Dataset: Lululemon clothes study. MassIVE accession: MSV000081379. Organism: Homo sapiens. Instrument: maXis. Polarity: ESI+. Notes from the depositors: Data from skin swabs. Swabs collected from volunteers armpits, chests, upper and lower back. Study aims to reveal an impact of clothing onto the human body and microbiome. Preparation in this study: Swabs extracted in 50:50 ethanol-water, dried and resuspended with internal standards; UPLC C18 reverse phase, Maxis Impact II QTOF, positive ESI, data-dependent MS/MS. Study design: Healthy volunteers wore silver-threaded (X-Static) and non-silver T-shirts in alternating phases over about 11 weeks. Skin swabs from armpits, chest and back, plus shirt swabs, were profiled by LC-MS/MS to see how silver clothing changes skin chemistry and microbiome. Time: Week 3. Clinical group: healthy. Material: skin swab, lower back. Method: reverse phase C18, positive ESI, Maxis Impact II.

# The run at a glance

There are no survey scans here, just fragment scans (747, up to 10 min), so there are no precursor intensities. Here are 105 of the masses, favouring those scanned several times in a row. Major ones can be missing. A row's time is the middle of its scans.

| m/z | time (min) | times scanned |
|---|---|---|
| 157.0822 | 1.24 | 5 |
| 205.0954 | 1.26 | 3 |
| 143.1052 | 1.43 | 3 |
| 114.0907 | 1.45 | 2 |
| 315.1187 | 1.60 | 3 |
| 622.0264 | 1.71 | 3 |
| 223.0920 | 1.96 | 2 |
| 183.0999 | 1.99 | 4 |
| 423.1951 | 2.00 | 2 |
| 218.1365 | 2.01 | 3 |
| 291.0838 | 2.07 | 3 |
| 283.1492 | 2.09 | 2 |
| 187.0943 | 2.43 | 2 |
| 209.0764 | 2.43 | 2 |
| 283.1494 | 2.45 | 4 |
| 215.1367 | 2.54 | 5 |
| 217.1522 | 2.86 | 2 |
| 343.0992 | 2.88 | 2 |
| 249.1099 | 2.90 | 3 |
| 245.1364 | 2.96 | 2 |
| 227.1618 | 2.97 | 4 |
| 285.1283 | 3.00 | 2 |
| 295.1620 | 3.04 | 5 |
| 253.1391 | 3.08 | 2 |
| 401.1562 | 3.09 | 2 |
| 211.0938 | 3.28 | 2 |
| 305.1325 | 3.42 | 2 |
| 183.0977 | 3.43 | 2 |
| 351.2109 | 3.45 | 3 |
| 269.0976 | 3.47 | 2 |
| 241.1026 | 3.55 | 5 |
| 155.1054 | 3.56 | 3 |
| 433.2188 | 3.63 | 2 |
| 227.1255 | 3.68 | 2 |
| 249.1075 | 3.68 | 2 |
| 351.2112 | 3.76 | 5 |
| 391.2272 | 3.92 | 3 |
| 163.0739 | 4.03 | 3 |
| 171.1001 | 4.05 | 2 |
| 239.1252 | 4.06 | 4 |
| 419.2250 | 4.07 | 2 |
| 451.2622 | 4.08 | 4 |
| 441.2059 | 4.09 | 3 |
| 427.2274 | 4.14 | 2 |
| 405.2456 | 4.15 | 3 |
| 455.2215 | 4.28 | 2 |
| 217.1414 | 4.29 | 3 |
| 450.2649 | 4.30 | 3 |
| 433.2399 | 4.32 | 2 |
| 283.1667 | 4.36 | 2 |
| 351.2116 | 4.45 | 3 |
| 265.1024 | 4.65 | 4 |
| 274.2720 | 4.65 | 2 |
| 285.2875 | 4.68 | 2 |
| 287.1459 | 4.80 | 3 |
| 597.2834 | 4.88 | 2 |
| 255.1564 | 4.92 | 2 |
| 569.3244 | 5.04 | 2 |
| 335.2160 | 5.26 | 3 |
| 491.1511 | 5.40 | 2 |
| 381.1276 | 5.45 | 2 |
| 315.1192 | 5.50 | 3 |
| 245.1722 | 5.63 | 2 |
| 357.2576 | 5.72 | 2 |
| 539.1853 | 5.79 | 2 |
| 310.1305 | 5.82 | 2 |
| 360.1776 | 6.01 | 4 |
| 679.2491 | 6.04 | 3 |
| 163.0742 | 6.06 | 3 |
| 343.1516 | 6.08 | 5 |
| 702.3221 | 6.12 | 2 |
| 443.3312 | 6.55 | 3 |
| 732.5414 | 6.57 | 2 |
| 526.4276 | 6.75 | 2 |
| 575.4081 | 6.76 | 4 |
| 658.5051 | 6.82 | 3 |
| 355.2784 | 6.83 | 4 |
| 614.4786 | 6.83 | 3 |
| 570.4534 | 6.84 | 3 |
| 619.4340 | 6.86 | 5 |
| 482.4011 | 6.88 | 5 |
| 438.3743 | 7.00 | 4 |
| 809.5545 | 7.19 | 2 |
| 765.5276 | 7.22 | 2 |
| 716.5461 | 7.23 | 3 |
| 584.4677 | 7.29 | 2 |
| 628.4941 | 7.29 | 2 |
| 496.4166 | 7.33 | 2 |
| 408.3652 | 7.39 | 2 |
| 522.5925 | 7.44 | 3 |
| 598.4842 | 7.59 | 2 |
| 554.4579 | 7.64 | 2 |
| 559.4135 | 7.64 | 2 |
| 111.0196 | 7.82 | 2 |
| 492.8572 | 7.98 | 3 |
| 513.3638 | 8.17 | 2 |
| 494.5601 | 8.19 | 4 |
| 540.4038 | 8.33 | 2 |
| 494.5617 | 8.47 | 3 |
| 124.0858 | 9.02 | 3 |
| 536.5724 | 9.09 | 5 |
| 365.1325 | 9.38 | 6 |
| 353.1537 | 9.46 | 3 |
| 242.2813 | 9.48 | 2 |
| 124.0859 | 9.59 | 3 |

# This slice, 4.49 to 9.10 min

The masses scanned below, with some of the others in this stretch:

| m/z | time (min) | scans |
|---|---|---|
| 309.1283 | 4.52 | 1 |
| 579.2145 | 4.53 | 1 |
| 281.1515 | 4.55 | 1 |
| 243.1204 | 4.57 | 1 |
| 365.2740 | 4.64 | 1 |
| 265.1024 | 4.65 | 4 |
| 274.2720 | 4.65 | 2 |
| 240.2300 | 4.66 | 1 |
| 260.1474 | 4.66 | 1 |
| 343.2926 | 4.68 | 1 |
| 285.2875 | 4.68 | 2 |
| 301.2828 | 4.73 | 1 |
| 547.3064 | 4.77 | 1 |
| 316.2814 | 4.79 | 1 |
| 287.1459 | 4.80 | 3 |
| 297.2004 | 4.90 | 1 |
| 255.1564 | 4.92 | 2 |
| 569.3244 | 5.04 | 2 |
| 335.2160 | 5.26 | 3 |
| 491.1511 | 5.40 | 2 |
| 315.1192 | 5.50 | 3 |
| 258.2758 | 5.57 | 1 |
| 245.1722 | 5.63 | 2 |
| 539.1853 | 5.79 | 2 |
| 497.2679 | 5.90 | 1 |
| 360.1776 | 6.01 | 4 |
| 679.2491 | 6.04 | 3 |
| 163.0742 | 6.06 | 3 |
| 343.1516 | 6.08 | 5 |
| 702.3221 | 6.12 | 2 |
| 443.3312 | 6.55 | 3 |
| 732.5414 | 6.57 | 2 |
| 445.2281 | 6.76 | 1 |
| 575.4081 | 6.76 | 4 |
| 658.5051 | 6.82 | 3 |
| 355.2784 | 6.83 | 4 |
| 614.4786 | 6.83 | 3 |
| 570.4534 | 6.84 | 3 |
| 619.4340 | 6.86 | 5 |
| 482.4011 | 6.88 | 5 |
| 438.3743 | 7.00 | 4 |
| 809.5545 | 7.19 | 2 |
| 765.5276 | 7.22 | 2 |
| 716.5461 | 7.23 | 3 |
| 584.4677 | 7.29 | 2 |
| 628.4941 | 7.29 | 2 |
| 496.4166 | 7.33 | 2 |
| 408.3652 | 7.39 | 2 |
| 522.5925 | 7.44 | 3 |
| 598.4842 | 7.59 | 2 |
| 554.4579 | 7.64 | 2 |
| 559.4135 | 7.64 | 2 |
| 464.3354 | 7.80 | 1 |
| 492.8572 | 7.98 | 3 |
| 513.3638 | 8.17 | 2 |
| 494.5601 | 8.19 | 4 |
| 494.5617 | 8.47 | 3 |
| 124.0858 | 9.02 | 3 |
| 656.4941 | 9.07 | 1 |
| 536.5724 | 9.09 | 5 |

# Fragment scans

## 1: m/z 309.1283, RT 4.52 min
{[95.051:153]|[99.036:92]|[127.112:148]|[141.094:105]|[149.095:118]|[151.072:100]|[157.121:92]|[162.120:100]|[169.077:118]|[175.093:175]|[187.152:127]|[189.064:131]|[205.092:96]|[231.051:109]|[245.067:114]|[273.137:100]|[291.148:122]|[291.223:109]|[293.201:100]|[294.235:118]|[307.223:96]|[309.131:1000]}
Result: Best ion formula, uncertain: C14H22NaO6+. Another ion of the same compound would help confirm this.

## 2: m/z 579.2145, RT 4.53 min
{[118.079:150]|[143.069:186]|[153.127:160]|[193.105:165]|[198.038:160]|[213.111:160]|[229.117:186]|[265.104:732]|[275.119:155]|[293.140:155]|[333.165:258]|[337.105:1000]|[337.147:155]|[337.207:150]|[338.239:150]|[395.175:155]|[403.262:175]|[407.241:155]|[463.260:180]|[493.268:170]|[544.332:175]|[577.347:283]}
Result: Candidate ion formulas, none certain: C26H35N4O9S+ 0.20.

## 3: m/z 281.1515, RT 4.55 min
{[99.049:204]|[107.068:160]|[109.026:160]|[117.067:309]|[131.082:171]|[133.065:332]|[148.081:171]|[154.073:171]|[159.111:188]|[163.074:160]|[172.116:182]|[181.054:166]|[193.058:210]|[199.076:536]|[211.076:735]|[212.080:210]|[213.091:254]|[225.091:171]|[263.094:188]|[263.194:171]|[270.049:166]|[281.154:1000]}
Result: Best ion formula, uncertain: C19H21O2+. A better scan would help confirm this. Much of the strong signal is not assigned to this ion.

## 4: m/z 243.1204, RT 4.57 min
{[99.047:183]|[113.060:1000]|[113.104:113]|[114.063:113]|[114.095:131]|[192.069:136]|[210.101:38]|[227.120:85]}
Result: Best ion formula, uncertain: C12H19O5+. Another ion of the same compound would help confirm this. Confidence 0.66.

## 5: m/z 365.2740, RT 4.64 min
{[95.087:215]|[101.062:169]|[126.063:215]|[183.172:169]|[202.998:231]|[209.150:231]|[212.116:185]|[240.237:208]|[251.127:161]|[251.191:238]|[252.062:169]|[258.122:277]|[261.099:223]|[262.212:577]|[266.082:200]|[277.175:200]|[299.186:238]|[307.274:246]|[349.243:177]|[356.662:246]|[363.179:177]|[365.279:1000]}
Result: Best ion formula, uncertain: C19H38N2NaO3+. A better scan would help confirm this.

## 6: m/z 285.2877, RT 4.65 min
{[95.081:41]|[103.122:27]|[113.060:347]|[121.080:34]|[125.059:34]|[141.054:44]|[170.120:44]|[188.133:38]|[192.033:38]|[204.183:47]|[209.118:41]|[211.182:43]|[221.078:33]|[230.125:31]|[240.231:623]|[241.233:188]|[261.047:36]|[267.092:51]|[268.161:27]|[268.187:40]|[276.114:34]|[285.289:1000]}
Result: Likely formula C17H36N2O ([M+H]+, ion C17H37N2O+). A better scan would help confirm this. Confidence 0.70.
Structure candidates for C17H36N2O [M+H]+, most likely first:
  N-[2-(dimethylamino)ethyl]tridecanamide, CCCCCCCCCCCCC(=O)NCCN(C)C (11%)
  N-[3-(Dimethylamino)propyl]dodecanamide, CCCCCCCCCCCC(=O)NCCCN(C)C (6%)
  N-[3-(ethylamino)propyl]dodecanamide, CCCCCCCCCCCC(=O)NCCCNCC (5%)
  other (78%)

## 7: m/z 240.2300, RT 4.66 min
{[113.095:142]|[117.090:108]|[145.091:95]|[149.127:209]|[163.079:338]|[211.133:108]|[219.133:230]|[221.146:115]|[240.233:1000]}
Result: Best ion formula, uncertain: C15H30NO+. A better scan would help confirm this.

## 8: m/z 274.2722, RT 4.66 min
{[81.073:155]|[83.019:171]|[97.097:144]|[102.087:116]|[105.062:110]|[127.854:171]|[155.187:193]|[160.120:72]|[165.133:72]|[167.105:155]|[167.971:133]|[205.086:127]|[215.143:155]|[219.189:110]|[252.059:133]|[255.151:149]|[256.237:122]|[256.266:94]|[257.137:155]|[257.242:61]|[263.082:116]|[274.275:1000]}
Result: Best ion formula, uncertain: C16H36NO2+. A better scan would help confirm this. Much of the strong signal is not assigned to this ion.

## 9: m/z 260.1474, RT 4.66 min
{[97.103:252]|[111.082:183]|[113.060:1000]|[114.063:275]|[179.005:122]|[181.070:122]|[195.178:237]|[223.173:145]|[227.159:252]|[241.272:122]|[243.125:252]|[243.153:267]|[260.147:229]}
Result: Best ion formula, uncertain: C12H22NO5+. A better scan would help confirm this. Confidence 0.85.

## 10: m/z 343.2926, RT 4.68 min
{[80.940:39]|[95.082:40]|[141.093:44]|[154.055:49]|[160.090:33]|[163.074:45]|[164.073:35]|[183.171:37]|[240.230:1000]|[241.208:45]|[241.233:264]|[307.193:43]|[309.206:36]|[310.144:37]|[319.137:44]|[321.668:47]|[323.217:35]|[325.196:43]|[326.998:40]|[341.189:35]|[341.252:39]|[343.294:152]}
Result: Best ion formula, uncertain: C19H39N2O3+. Confidence 0.89.

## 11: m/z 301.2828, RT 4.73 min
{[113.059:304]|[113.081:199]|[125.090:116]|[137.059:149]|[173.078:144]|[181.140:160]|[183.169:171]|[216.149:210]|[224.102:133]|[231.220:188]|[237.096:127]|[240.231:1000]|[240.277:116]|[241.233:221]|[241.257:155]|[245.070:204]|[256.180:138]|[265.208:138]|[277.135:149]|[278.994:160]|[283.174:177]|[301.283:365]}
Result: Ion formula C17H37N2O2+; adduct and structure open. A better scan would help confirm this. Much of the strong signal is not assigned to this ion.

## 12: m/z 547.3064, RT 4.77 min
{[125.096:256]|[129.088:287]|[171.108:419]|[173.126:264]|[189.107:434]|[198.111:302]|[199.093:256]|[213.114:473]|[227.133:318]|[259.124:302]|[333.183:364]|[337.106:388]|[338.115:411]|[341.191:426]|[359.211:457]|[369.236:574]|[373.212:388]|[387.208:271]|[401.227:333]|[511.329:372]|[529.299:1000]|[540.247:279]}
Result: Neutral losses: H2O to 529.299, HCl to 511.329.

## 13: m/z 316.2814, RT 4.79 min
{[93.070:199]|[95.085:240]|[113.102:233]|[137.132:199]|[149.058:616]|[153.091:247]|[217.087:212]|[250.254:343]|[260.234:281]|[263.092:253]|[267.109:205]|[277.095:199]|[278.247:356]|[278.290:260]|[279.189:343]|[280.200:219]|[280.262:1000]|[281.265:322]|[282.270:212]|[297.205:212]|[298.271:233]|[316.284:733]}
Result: Best ion formula, uncertain: C18H38NO3+. A better scan would help confirm this. Much of the strong signal is not assigned to this ion.

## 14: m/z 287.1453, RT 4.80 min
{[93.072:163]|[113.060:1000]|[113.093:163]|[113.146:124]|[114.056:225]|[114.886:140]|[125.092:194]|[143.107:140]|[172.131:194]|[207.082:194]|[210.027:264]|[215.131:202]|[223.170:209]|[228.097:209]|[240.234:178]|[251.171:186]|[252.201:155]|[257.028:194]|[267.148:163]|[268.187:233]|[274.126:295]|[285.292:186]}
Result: Neutral losses: HCl to 251.171, C6H10O5 to 125.092. Small ions: 114.056 C5H8NO2+, 93.072 C7H9+.

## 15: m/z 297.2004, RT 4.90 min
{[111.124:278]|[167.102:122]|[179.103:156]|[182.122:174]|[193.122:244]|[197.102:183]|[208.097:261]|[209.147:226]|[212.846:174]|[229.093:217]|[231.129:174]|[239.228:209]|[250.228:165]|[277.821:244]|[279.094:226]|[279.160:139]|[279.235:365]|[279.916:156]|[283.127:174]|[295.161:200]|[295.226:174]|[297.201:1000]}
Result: Best ion formula, uncertain: C15H30NaO4+. Another ion of the same compound would help confirm this. Much of the strong signal is not assigned to this ion.

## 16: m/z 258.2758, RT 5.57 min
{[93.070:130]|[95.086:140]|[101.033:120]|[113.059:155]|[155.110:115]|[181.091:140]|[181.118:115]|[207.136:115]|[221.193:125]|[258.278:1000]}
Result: Best ion formula, uncertain: C16H36NO+. A better scan would help confirm this.

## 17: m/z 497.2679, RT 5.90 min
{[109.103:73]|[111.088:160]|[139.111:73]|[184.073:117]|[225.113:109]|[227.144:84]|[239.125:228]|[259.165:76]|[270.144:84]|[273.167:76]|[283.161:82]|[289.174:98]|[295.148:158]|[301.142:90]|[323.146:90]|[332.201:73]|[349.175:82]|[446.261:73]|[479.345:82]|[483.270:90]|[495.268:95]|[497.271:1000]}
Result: Small ions: 109.103 C8H13+.

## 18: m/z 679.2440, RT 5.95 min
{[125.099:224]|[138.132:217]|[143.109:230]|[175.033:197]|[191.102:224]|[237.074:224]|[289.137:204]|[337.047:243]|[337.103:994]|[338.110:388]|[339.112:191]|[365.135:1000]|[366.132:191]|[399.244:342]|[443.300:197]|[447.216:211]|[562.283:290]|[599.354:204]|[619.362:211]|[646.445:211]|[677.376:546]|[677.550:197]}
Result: Best ion formula, uncertain: C35H35N8O5S+. Confidence 0.58.
Structure candidates for C35H34N8O5S [M+H]+, most likely first:
  [C-]#[N+]C(=Cc1cc2c(s1)-c1ccc(N(C)CCOC(=O)NCc3ccc(COc4nc(N)nc5nc[nH]c45)cc3)cc1C2(C)C)C(=O)OC (21%)
  COC(=O)C(C#N)=Cc1cc2c(s1)-c1ccc(N(C)CCOC(=O)NCc3ccc(COc4nc(N)nc5nc[nH]c45)cc3)cc1C2(C)C (8%)
  other (71%)

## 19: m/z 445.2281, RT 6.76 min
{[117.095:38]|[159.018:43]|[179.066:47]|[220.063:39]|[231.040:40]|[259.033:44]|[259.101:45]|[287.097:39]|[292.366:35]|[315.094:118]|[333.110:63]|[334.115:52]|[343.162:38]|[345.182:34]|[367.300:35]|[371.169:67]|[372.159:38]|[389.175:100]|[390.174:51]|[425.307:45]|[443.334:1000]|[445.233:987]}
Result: Best ion formula, uncertain: C20H39NaO7P+.

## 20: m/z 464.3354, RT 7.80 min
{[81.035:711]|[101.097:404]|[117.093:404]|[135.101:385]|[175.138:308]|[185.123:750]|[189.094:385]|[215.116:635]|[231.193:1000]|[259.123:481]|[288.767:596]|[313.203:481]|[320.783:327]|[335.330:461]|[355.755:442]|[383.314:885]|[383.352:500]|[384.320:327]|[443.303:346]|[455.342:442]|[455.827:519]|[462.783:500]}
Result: Small ions: 135.101 C6H15O3+, 117.093 C6H13O2+.

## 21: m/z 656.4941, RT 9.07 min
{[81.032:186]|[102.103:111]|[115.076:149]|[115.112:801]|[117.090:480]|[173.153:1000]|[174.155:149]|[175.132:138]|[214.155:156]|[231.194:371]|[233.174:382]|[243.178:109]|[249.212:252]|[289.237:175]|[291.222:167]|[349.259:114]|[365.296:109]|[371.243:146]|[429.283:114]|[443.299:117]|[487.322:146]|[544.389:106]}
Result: Best ion formula, uncertain: C33H70NO11+. Confidence 0.86.

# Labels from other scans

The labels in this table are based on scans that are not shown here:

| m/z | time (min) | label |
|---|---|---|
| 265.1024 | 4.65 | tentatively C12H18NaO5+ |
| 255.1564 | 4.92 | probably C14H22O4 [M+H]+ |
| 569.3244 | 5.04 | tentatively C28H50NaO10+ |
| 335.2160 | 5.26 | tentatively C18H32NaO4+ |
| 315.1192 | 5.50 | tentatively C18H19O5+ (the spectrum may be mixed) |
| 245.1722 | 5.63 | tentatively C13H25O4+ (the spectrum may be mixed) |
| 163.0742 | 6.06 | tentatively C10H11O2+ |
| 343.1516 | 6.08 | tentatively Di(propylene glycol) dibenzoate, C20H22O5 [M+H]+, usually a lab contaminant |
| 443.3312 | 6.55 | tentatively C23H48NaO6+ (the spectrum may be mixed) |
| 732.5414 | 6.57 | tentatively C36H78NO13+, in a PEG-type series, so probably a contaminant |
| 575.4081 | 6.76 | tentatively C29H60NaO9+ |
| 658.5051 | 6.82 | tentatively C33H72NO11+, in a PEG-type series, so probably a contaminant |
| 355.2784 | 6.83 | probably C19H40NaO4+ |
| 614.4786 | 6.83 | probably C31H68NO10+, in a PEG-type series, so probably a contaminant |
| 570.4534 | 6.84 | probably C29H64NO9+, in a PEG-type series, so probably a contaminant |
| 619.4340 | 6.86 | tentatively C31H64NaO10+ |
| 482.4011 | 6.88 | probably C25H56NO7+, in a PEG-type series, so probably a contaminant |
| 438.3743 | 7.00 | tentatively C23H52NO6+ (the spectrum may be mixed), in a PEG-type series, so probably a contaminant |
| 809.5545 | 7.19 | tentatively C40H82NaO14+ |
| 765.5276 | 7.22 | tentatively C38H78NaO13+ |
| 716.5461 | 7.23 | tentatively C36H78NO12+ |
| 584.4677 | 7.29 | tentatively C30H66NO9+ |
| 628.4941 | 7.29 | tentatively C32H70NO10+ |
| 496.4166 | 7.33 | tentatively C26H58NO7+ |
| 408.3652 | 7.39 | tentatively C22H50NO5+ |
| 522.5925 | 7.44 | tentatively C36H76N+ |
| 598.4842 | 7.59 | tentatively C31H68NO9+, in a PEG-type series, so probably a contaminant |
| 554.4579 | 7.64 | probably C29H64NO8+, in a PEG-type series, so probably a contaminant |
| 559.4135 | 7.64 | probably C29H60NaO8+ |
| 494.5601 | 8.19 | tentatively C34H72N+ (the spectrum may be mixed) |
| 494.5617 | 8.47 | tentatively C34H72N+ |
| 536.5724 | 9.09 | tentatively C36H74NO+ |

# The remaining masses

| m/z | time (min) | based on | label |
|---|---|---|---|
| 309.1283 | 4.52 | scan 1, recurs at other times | tentatively C14H22NaO6+ (perhaps background, or a peak's tail) |
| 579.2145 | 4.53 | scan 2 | unknown |
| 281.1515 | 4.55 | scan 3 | tentatively C19H21O2+ (the spectrum may be mixed) |
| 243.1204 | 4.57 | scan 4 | tentatively C12H19O5+ |
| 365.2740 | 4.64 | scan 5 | tentatively C19H38N2NaO3+ |
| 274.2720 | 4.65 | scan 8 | tentatively C16H36NO2+ (the spectrum may be mixed) |
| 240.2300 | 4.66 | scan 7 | tentatively C15H30NO+ |
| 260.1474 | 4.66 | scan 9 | tentatively C12H22NO5+ |
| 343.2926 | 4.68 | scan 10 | tentatively C19H39N2O3+ |
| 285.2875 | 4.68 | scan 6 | probably C17H36N2O [M+H]+ |
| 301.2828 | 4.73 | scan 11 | probably C17H37N2O2+ (the spectrum may be mixed) |
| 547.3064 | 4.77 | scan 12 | unknown |
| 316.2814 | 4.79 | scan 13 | tentatively C18H38NO3+ (the spectrum may be mixed) |
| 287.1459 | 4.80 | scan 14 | unknown |
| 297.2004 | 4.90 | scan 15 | tentatively C15H30NaO4+ (the spectrum may be mixed) |
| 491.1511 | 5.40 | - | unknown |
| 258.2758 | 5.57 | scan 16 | tentatively C16H36NO+ |
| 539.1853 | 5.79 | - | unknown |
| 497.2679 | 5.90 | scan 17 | unknown |
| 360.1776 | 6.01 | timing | probably [M+NH4]+ of the molecule that gives 343.1516 (tentatively Di(propylene glycol) dibenzoate), usually a lab contaminant |
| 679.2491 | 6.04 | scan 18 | tentatively C35H35N8O5S+ |
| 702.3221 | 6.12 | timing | probably [2M+NH4]+ of the molecule that gives 343.1516 (tentatively Di(propylene glycol) dibenzoate), usually a lab contaminant |
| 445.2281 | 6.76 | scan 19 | tentatively C20H39NaO7P+ |
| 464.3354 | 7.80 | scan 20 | unknown |
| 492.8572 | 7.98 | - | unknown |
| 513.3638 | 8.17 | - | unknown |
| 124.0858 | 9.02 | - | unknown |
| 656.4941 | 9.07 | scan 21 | tentatively C33H70NO11+ |

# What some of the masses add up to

- At 6.08 min, 3 masses probably come from one molecule, tentatively Di(propylene glycol) dibenzoate (C20H22O5), usually a lab contaminant: 343.1516 [M+H]+, 360.1776 [M+NH4]+ and 702.3221 [2M+NH4]+.